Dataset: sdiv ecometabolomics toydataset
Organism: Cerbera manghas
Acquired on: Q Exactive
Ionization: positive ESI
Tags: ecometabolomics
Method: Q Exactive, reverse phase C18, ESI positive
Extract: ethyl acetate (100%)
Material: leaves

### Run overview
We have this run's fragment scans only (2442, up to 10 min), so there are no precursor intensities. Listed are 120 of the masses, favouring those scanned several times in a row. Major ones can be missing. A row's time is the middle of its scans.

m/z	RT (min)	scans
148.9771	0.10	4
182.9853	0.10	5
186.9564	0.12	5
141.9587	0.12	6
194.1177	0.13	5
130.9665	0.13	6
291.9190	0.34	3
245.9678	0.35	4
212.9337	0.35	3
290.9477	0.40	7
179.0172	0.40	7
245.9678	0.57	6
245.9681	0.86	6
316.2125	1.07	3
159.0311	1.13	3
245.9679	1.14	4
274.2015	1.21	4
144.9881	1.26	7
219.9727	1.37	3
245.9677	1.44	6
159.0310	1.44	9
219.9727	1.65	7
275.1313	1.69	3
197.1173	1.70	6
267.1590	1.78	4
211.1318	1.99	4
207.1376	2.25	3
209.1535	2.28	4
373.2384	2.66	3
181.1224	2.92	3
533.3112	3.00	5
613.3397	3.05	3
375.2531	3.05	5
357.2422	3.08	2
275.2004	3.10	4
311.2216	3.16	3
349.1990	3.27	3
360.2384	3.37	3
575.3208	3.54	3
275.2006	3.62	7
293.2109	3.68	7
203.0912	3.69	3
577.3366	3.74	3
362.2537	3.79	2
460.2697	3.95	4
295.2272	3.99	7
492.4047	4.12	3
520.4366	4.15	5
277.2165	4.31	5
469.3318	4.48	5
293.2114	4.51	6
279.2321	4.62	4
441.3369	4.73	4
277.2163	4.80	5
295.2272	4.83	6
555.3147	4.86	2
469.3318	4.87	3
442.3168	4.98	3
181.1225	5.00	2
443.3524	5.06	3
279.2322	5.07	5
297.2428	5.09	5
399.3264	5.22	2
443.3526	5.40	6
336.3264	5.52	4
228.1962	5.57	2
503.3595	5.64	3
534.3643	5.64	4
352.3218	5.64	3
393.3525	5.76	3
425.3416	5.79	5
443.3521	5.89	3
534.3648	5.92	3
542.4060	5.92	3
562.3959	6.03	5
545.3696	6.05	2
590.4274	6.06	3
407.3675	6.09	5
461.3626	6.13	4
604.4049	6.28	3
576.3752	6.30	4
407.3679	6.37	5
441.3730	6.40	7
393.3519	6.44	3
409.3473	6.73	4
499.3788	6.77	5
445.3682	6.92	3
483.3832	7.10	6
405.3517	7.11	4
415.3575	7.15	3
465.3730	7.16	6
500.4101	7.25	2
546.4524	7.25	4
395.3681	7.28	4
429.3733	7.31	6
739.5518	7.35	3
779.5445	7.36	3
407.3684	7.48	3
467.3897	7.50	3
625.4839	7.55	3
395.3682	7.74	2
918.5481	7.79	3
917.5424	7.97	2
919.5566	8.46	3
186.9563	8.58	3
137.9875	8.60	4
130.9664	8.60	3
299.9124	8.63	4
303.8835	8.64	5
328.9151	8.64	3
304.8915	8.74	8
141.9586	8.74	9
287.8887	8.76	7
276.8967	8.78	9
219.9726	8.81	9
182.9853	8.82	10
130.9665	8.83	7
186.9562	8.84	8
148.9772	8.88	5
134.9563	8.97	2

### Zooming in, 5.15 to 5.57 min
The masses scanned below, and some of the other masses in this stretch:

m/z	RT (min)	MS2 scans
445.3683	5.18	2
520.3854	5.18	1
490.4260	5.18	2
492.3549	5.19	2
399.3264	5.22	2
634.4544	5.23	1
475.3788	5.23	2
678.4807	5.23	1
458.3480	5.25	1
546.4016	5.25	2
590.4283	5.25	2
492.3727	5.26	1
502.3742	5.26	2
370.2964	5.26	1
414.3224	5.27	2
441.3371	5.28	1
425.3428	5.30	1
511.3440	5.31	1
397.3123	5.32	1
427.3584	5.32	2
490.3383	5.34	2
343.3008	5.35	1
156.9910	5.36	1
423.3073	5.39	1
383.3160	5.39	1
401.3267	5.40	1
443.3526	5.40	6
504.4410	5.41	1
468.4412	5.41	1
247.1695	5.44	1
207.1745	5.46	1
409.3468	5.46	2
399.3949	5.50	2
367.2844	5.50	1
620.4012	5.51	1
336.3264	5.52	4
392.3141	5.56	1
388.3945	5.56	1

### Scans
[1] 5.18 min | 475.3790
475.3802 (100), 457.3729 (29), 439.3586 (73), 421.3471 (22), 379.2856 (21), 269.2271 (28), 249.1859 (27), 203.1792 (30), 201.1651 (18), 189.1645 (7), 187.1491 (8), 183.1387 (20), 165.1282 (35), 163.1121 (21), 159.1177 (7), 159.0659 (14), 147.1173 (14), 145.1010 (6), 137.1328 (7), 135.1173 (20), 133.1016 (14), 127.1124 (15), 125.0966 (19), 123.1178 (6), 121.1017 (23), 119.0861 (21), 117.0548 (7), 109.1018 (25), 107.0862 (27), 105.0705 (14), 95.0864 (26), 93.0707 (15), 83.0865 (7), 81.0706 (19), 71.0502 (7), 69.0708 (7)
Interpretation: Best ion formula, uncertain: C30H51O4+.
Assigned peaks:
475.3802 C30H51O4+ precursor
439.3586 C30H47O2+
421.3471 C30H45O+
379.2856 C23H39O4+
269.2271 C20H29+
249.1859 C16H25O2+
203.1792 C15H23+
201.1651 C15H21+
189.1645 C14H21+
187.1491 C14H19+
183.1387 C11H19O2+
165.1282 C11H17O+
163.1121 C11H15O+
159.1177 C12H15+
159.0659 C7H11O4+
145.1010 C11H13+
137.1328 C10H17+
127.1124 C8H15O+
125.0966 C8H13O+
123.1178 C9H15+
119.0861 C9H11+
117.0548 C5H9O3+
109.1018 C8H13+
107.0862 C8H11+
105.0705 C8H9+
95.0864 C7H11+
93.0707 C7H9+
83.0865 C6H11+
81.0706 C6H9+
71.0502 C4H7O+
69.0708 C5H9+

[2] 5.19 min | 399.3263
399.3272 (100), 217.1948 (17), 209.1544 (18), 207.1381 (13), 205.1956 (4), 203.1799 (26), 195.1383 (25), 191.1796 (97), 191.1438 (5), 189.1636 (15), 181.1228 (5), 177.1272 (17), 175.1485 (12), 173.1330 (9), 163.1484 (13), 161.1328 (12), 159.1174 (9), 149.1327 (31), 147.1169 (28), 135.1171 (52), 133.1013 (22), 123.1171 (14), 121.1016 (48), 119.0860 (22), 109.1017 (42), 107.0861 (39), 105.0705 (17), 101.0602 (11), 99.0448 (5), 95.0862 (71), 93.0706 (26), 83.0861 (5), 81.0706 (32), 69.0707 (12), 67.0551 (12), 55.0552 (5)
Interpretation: Level 3: related to the [M+H-2H2O]+ ion of Obeticholic acid, CCC1C(O)C2C3CCC(C(C)CCC(=O)O)C3(C)CCC2C2(C)CCC(O)CC12, with +CH2 (+14.0157 Da). 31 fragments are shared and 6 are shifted. Ion formula C27H43O2+. Reads as one more CH2 (methylated form or homolog). The link is tentative.
Assigned peaks:
399.3272 C27H43O2+ precursor
217.1948 C16H25+
209.1544 C13H21O2+
207.1381 C13H19O2+
205.1956 C15H25+
203.1799 C15H23+
195.1383 C12H19O2+
191.1796 C14H23+
191.1438 C13H19O+
189.1636 C14H21+
181.1228 C11H17O2+
177.1272 C12H17O+
175.1485 C13H19+
173.1330 C13H17+
163.1484 C12H19+
161.1328 C12H17+
159.1174 C12H15+
149.1327 C11H17+
123.1171 C9H15+
119.0860 C9H11+
109.1017 C8H13+
107.0861 C8H11+
105.0705 C8H9+
101.0602 C5H9O2+
99.0448 C5H7O2+
95.0862 C7H11+
93.0706 C7H9+
83.0861 C6H11+
81.0706 C6H9+
69.0707 C5H9+
67.0551 C5H7+
55.0552 C4H7+

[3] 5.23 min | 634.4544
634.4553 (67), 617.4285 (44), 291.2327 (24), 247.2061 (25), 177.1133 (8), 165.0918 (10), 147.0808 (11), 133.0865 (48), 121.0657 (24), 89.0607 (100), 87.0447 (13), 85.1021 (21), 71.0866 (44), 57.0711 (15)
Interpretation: Nonoxynol-9, C33H60O10, [M+NH4]+, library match (level 2). SMILES CCCCCCCCCc1ccc(OCCOCCOCCOCCOCCOCCOCCOCCOCCO)cc1.
Assigned peaks:
634.4553 C33H64NO10+ precursor
617.4285 C33H61O10+
291.2327 C19H31O2+ (piece *CCOCCOc1ccc(CCCCCCCCC)cc1)
247.2061 C17H27O+ (piece *CCOc1ccc(CCCCCCCCC)cc1)
177.1133 C8H17O4+ (piece *CCOCCOCCOCCO)
165.0918 C10H13O2+
147.0808 C10H11O+
121.0657 C8H9O+
89.0607 C4H9O2+ (piece *CCOCCO)
87.0447 C4H7O2+
85.1021 C6H13+ (piece *CCCCCC)
71.0866 C5H11+ (piece *CCCCC)

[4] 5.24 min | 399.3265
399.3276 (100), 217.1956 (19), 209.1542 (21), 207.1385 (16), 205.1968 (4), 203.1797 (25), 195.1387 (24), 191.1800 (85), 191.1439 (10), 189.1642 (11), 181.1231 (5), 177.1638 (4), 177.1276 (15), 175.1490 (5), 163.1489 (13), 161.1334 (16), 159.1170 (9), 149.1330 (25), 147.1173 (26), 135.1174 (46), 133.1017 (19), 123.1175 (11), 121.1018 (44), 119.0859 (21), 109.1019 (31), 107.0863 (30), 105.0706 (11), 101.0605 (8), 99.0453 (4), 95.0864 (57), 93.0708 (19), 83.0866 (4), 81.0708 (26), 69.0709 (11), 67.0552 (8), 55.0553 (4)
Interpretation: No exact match. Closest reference: Obeticholic acid, CCC1C(O)C2C3CCC(C(C)CCC(=O)O)C3(C)CCC2C2(C)CCC(O)CC12 ([M+H-2H2O]+ 385.3101), shifted by +14.0157 (+CH2). (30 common, 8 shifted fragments) That gives C27H43O2+. Likely change: one more CH2 (methylated form or homolog). The formula is firmer than the structure.
Assigned peaks:
399.3276 C27H43O2+ precursor
217.1956 C16H25+
209.1542 C13H21O2+
207.1385 C13H19O2+
205.1968 C15H25+
203.1797 C15H23+
195.1387 C12H19O2+
191.1800 C14H23+
191.1439 C13H19O+
189.1642 C14H21+
181.1231 C11H17O2+
177.1638 C13H21+
177.1276 C12H17O+
175.1490 C13H19+
163.1489 C12H19+
161.1334 C12H17+
159.1170 C12H15+
149.1330 C11H17+
123.1175 C9H15+
119.0859 C9H11+
109.1019 C8H13+
107.0863 C8H11+
105.0706 C8H9+
101.0605 C5H9O2+
99.0453 C5H7O2+
95.0864 C7H11+
93.0708 C7H9+
83.0866 C6H11+
81.0708 C6H9+
69.0709 C5H9+
67.0552 C5H7+
55.0553 C4H7+

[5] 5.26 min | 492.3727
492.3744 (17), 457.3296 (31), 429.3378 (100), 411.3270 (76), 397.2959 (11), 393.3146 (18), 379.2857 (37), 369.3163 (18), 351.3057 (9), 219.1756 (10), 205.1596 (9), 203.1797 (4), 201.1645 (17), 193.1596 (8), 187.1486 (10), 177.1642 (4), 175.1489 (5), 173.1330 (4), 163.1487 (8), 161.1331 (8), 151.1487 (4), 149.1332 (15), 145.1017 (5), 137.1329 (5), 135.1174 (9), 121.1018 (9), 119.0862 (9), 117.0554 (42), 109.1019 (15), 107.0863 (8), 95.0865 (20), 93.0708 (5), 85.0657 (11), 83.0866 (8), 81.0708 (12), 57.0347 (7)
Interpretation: Likely formula C29H46O5 ([M+NH4]+, ion C29H50NO5+).
Assigned peaks:
492.3744 C29H50NO5+ precursor
457.3296 C29H45O4+
429.3378 C28H45O3+
411.3270 C28H43O2+
397.2959 C23H41O5+
393.3146 C28H41O+
379.2857 C23H39O4+
369.3163 C26H41O+
351.3057 C26H39+
219.1756 C15H23O+
205.1596 C14H21O+
203.1797 C15H23+
201.1645 C15H21+
193.1596 C13H21O+
187.1486 C14H19+
177.1642 C13H21+
175.1489 C13H19+
173.1330 C13H17+
163.1487 C12H19+
161.1331 C12H17+
151.1487 C11H19+
149.1332 C11H17+
145.1017 C11H13+
137.1329 C10H17+
119.0862 C9H11+
117.0554 C5H9O3+
109.1019 C8H13+
107.0863 C8H11+
95.0865 C7H11+
93.0708 C7H9+
85.0657 C5H9O+
83.0866 C6H11+
81.0708 C6H9+
57.0347 C3H5O+

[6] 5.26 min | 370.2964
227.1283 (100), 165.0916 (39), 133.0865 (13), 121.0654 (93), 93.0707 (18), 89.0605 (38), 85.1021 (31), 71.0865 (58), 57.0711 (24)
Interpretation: Likely formula C21H36O4 ([M+NH4]+, ion C21H40NO4+).
Assigned peaks:
227.1283 C12H19O4+
165.0916 C10H13O2+
121.0654 C8H9O+
93.0707 C7H9+
85.1021 C6H13+
71.0865 C5H11+
57.0711 C4H9+

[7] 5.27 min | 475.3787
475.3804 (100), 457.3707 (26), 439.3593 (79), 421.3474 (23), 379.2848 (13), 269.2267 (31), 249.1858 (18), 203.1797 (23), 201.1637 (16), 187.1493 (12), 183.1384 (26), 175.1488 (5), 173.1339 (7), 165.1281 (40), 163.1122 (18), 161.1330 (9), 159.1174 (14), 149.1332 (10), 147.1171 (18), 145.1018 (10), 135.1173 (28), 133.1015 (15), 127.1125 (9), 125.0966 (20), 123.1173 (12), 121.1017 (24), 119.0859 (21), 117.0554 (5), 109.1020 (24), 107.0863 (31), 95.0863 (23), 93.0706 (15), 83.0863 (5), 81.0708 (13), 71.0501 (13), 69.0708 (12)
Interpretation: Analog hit: Panaxadiol | CC1(C)CCCC(C)(C2CCC3(C)C2C(O)CC2C4(C)CCC(O)C(C)(C)C4CCC23C)O1 | [M+H]+ | delta +13.9793 | +O -H2. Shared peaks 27, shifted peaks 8. So [M+H]+ of C30H50O4. The formula is firmer than the structure.
Assigned peaks:
475.3804 C30H51O4+ precursor
457.3707 C30H49O3+
439.3593 C30H47O2+
421.3474 C30H45O+
249.1858 C16H25O2+
203.1797 C15H23+
201.1637 C15H21+
187.1493 C14H19+
175.1488 C13H19+
173.1339 C13H17+
163.1122 C11H15O+
161.1330 C12H17+
159.1174 C12H15+
149.1332 C11H17+
145.1018 C11H13+
127.1125 C8H15O+
123.1173 C9H15+
119.0859 C9H11+
109.1020 C8H13+
107.0863 C8H11+
95.0863 C7H11+
93.0706 C7H9+
83.0863 C6H11+
81.0708 C6H9+
71.0501 C4H7O+
69.0708 C5H9+

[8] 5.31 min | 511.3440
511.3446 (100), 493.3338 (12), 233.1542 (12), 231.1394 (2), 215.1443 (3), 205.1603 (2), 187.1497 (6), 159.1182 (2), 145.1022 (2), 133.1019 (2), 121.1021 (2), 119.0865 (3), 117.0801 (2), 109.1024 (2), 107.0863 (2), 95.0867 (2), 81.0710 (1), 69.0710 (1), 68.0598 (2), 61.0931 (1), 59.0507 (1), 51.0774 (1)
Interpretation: Best ion formula, uncertain: C32H47O5+.
Assigned peaks:
511.3446 C32H47O5+ precursor
493.3338 C32H45O4+
233.1542 C15H21O2+
231.1394 C15H19O2+
215.1443 C15H19O+
205.1603 C14H21O+
187.1497 C14H19+
159.1182 C12H15+
145.1022 C11H13+
119.0865 C9H11+
109.1024 C8H13+
107.0863 C8H11+
95.0867 C7H11+
81.0710 C6H9+
69.0710 C5H9+

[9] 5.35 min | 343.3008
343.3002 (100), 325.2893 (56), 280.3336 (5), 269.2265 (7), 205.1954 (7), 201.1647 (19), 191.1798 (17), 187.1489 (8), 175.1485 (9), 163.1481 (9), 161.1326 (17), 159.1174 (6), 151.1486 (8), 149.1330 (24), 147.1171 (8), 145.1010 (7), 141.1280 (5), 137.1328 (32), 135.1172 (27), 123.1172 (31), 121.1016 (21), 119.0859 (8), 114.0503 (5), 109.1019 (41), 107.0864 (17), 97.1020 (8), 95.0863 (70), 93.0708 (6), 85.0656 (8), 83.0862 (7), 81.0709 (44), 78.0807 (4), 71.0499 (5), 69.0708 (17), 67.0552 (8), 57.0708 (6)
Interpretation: Ion formula C24H39O+; adduct and structure open.
Assigned peaks:
343.3002 C24H39O+ precursor
325.2893 C24H37+
269.2265 C20H29+
205.1954 C15H25+
201.1647 C15H21+
191.1798 C14H23+
187.1489 C14H19+
175.1485 C13H19+
163.1481 C12H19+
161.1326 C12H17+
159.1174 C12H15+
151.1486 C11H19+
149.1330 C11H17+
145.1010 C11H13+
141.1280 C9H17O+
137.1328 C10H17+
123.1172 C9H15+
119.0859 C9H11+
109.1019 C8H13+
107.0864 C8H11+
97.1020 C7H13+
95.0863 C7H11+
93.0708 C7H9+
85.0656 C5H9O+
83.0862 C6H11+
81.0709 C6H9+
71.0499 C4H7O+
69.0708 C5H9+
67.0552 C5H7+
57.0708 C4H9+

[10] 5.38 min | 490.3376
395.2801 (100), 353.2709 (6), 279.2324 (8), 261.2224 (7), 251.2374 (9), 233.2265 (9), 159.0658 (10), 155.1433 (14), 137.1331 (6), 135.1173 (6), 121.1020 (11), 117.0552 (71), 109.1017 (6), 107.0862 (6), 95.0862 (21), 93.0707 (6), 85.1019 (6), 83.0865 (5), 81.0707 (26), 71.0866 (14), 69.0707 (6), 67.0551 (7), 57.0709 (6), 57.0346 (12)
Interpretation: Likely formula C25H44O8 ([M+NH4]+, ion C25H48NO8+).
Assigned peaks:
395.2801 C23H39O5+
353.2709 C21H37O4+
279.2324 C18H31O2+
261.2224 C18H29O+
251.2374 C17H31O+
233.2265 C17H29+
159.0658 C7H11O4+
155.1433 C10H19O+
137.1331 C10H17+
117.0552 C5H9O3+
109.1017 C8H13+
107.0862 C8H11+
95.0862 C7H11+
93.0707 C7H9+
85.1019 C6H13+
83.0865 C6H11+
81.0707 C6H9+
71.0866 C5H11+
69.0707 C5H9+
67.0551 C5H7+
57.0709 C4H9+
57.0346 C3H5O+

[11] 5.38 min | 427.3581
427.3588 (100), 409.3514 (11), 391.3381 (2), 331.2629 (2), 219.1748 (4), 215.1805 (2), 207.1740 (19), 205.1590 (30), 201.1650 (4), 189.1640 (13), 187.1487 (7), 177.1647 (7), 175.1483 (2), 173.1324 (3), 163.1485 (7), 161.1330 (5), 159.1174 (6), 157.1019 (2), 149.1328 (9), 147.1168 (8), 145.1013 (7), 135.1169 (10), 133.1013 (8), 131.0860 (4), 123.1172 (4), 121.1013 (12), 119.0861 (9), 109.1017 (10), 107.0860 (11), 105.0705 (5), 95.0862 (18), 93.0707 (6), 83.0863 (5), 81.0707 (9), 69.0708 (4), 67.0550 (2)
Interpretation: Level 3: related to the [M+H]+ ion of a known compound, CC(=CCCC(C)C1CCC2(C)C3=CCC4C(C)(C)C(=O)CCC4(C)C3CCC12C)C(=O)O, with -CO (-27.9949 Da). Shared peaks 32, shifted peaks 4. Likely C29H46O2, observed as [M+H]+. Treat the relationship as a lead only.
Assigned peaks:
427.3588 C29H47O2+ precursor
219.1748 C15H23O+
215.1805 C16H23+
207.1740 C14H23O+
205.1590 C14H21O+
201.1650 C15H21+
189.1640 C14H21+
187.1487 C14H19+
177.1647 C13H21+
175.1483 C13H19+
173.1324 C13H17+
163.1485 C12H19+
161.1330 C12H17+
159.1174 C12H15+
149.1328 C11H17+
145.1013 C11H13+
131.0860 C10H11+
123.1172 C9H15+
119.0861 C9H11+
109.1017 C8H13+
107.0860 C8H11+
105.0705 C8H9+
95.0862 C7H11+
93.0707 C7H9+
83.0863 C6H11+
81.0707 C6H9+
69.0708 C5H9+
67.0550 C5H7+

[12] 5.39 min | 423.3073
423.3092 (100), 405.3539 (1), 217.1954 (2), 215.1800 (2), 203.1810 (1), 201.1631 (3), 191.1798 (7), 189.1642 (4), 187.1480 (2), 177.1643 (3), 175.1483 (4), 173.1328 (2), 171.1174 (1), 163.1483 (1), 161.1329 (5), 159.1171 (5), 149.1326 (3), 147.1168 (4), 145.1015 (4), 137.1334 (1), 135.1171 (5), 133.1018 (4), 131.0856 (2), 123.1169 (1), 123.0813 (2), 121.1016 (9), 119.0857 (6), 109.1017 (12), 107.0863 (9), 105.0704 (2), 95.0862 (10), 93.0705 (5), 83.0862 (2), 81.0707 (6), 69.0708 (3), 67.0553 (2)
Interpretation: Small ions: 173.1328 C13H17+, 171.1174 C13H15+, 163.1483 C12H19+, 161.1329 C12H17+, 159.1171 C12H15+, 149.1326 C11H17+, 145.1015 C11H13+, 137.1334 C10H17+, 131.0856 C10H11+, 123.1169 C9H15+, 123.0813 C8H11O+, 119.0857 C9H11+, 109.1017 C8H13+, 107.0863 C8H11+, 105.0704 C8H9+, 95.0862 C7H11+, 93.0705 C7H9+, 83.0862 C6H11+, 81.0707 C6H9+, 69.0708 C5H9+, 67.0553 C5H7+.

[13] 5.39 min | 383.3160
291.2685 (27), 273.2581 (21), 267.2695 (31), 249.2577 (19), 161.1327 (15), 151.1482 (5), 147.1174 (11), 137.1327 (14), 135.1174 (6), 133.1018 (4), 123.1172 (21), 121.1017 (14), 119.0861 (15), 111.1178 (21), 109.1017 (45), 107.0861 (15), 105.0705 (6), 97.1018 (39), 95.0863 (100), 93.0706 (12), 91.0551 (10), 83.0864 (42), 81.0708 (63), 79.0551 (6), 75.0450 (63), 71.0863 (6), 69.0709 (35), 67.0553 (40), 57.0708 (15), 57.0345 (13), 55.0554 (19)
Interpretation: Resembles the [M+H-H2O]+ spectrum of MG 18:1 (m/z 339.2894); the precursor differs by +C2H4O. (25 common, 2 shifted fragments) Ion formula C23H43O4+. The formula is firmer than the structure.
Assigned peaks:
291.2685 C20H35O+
151.1482 C11H19+
137.1327 C10H17+
123.1172 C9H15+
111.1178 C8H15+
109.1017 C8H13+
107.0861 C8H11+
105.0705 C8H9+
97.1018 C7H13+
95.0863 C7H11+
93.0706 C7H9+
91.0551 C7H7+
83.0864 C6H11+
81.0708 C6H9+
79.0551 C6H7+
71.0863 C5H11+
69.0709 C5H9+
67.0553 C5H7+
57.0708 C4H9+
57.0345 C3H5O+
55.0554 C4H7+

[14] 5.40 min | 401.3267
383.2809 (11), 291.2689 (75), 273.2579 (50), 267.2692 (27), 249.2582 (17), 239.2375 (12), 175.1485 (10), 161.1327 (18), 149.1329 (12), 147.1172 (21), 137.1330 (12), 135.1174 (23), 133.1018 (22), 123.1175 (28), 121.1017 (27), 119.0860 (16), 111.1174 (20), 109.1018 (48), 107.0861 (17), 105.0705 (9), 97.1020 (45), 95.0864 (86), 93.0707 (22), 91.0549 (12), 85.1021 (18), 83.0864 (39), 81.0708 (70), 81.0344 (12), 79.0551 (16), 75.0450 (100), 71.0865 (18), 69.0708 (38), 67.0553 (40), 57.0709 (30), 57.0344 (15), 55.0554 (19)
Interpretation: Best ion formula, uncertain: C23H45O5+.
Assigned peaks:
291.2689 C20H35O+
273.2579 C20H33+
267.2692 C18H35O+
249.2582 C18H33+
239.2375 C16H31O+
175.1485 C13H19+
161.1327 C12H17+
149.1329 C11H17+
137.1330 C10H17+
123.1175 C9H15+
119.0860 C9H11+
111.1174 C8H15+
109.1018 C8H13+
107.0861 C8H11+
105.0705 C8H9+
97.1020 C7H13+
95.0864 C7H11+
93.0707 C7H9+
91.0549 C7H7+
85.1021 C6H13+
83.0864 C6H11+
81.0708 C6H9+
81.0344 C5H5O+
79.0551 C6H7+
75.0450 C3H7O2+
71.0865 C5H11+
69.0708 C5H9+
67.0553 C5H7+
57.0709 C4H9+
57.0344 C3H5O+
55.0554 C4H7+

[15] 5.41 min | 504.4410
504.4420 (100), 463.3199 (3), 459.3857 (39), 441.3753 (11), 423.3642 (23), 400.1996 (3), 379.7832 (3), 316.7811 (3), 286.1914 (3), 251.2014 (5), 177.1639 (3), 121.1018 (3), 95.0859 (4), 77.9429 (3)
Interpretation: Ion formula C32H58NO3+; adduct and structure open.
Assigned peaks:
504.4420 C32H58NO3+ precursor
459.3857 C30H51O3+
441.3753 C30H49O2+
423.3642 C30H47O+
251.2014 C16H27O2+
177.1639 C13H21+
95.0859 C7H11+

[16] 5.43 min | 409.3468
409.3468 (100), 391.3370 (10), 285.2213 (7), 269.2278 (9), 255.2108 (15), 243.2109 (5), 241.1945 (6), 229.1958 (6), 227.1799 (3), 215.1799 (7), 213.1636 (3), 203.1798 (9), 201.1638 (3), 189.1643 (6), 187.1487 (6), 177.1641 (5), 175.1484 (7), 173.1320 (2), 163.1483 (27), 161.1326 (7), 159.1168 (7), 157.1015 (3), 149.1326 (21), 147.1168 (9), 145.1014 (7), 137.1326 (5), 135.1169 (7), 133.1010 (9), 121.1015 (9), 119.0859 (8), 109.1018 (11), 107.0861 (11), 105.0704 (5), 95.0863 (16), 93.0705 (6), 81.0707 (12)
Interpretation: Ion formula C29H45O+; adduct and structure open.
Assigned peaks:
409.3468 C29H45O+ precursor
391.3370 C29H43+
285.2213 C20H29O+
269.2278 C20H29+
255.2108 C19H27+
243.2109 C18H27+
241.1945 C18H25+
229.1958 C17H25+
227.1799 C17H23+
215.1799 C16H23+
213.1636 C16H21+
203.1798 C15H23+
201.1638 C15H21+
189.1643 C14H21+
187.1487 C14H19+
177.1641 C13H21+
175.1484 C13H19+
173.1320 C13H17+
163.1483 C12H19+
161.1326 C12H17+
159.1168 C12H15+
157.1015 C12H13+
149.1326 C11H17+
145.1014 C11H13+
137.1326 C10H17+
119.0859 C9H11+
109.1018 C8H13+
107.0861 C8H11+
105.0704 C8H9+
95.0863 C7H11+
93.0705 C7H9+
81.0707 C6H9+

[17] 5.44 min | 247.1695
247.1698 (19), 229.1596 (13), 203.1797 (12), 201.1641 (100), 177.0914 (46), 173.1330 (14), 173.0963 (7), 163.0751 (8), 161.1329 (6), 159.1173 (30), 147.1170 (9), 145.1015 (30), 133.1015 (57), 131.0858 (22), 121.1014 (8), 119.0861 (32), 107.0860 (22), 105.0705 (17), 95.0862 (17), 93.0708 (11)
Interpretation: Ion formula C16H23O2+; adduct and structure open.
Assigned peaks:
247.1698 C16H23O2+ precursor
229.1596 C16H21O+
203.1797 C15H23+
201.1641 C15H21+
177.0914 C11H13O2+
173.1330 C13H17+
173.0963 C12H13O+
163.0751 C10H11O2+
161.1329 C12H17+
159.1173 C12H15+
145.1015 C11H13+
131.0858 C10H11+
119.0861 C9H11+
107.0860 C8H11+
105.0705 C8H9+
95.0862 C7H11+
93.0708 C7H9+

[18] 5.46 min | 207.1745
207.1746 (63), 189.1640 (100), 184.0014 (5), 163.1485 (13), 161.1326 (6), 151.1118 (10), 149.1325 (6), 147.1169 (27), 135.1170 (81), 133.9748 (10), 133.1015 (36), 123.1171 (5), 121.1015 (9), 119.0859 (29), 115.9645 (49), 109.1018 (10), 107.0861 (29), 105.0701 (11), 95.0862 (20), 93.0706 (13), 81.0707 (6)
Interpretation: Ion formula C14H23O+; adduct and structure open.
Assigned peaks:
207.1746 C14H23O+ precursor
189.1640 C14H21+
163.1485 C12H19+
161.1326 C12H17+
151.1118 C10H15O+
149.1325 C11H17+
123.1171 C9H15+
119.0859 C9H11+
109.1018 C8H13+
107.0861 C8H11+
105.0701 C8H9+
95.0862 C7H11+
93.0706 C7H9+
81.0707 C6H9+

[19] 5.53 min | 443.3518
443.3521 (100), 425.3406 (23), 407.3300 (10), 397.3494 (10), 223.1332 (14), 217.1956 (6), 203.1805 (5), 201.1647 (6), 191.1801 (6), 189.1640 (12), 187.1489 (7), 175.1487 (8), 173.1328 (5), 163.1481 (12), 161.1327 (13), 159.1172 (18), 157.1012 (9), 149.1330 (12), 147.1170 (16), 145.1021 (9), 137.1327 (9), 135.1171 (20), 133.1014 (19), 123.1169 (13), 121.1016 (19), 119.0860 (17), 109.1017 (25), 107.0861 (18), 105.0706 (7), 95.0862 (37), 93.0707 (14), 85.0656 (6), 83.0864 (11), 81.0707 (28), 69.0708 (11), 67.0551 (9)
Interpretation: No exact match. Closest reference: Protopanaxatriol, CC(C)=CCCC(C)(O)C1CCC2(C)C1C(O)CC1C3(C)CCC(O)C(C)(C)C3C(O)CC12C ([M+H-2H2O]+ 441.3727), shifted by +1.9793 (+O -CH2). 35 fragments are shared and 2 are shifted. That gives C29H47O3+. The link is tentative.
Assigned peaks:
443.3521 C29H47O3+ precursor
425.3406 C29H45O2+
407.3300 C29H43O+
217.1956 C16H25+
203.1805 C15H23+
201.1647 C15H21+
191.1801 C14H23+
189.1640 C14H21+
187.1489 C14H19+
175.1487 C13H19+
173.1328 C13H17+
163.1481 C12H19+
161.1327 C12H17+
159.1172 C12H15+
157.1012 C12H13+
149.1330 C11H17+
145.1021 C11H13+
123.1169 C9H15+
119.0860 C9H11+
109.1017 C8H13+
107.0861 C8H11+
105.0706 C8H9+
95.0862 C7H11+
93.0707 C7H9+
85.0656 C5H9O+
83.0864 C6H11+
81.0707 C6H9+
69.0708 C5H9+
67.0551 C5H7+

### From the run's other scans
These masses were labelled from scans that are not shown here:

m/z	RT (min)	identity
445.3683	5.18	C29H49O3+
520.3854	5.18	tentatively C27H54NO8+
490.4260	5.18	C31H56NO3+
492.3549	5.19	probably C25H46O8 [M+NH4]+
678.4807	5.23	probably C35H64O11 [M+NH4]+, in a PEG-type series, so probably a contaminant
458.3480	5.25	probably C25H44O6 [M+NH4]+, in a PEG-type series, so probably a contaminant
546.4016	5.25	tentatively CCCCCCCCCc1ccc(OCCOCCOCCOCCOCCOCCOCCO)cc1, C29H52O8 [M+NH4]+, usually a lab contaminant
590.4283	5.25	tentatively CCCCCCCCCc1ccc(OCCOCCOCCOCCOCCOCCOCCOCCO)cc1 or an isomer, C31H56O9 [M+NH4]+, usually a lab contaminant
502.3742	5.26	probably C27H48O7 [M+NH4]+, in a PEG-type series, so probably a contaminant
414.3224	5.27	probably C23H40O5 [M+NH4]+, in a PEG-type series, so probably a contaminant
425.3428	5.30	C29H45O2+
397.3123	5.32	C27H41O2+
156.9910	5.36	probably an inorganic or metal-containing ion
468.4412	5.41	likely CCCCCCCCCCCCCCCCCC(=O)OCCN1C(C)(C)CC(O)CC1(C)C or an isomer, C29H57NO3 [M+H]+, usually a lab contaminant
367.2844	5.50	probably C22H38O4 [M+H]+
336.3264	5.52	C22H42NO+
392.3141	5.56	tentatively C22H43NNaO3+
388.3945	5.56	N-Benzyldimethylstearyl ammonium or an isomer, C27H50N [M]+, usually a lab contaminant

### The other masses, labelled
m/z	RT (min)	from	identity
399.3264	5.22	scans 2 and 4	C27H43O2+
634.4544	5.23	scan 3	putatively Nonoxynol-9, C33H60O10 [M+NH4]+, usually a lab contaminant
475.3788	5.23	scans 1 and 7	probably C30H50O4 [M+H]+
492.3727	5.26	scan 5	probably C29H46O5 [M+NH4]+
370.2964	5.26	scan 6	probably C21H36O4 [M+NH4]+, in a PEG-type series, so probably a contaminant
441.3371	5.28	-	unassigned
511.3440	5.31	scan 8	tentatively C32H47O5+
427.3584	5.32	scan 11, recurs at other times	probably C29H46O2 [M+H]+ (perhaps background, or a peak's tail)
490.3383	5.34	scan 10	probably C25H44O8 [M+NH4]+
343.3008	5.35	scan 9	C24H39O+
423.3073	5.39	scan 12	unassigned
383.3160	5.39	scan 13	C23H43O4+
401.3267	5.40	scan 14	tentatively C23H45O5+
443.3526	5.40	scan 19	C29H47O3+
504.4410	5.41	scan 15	C32H58NO3+
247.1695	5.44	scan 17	C16H23O2+
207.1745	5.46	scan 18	C14H23O+
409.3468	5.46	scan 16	C29H45O+
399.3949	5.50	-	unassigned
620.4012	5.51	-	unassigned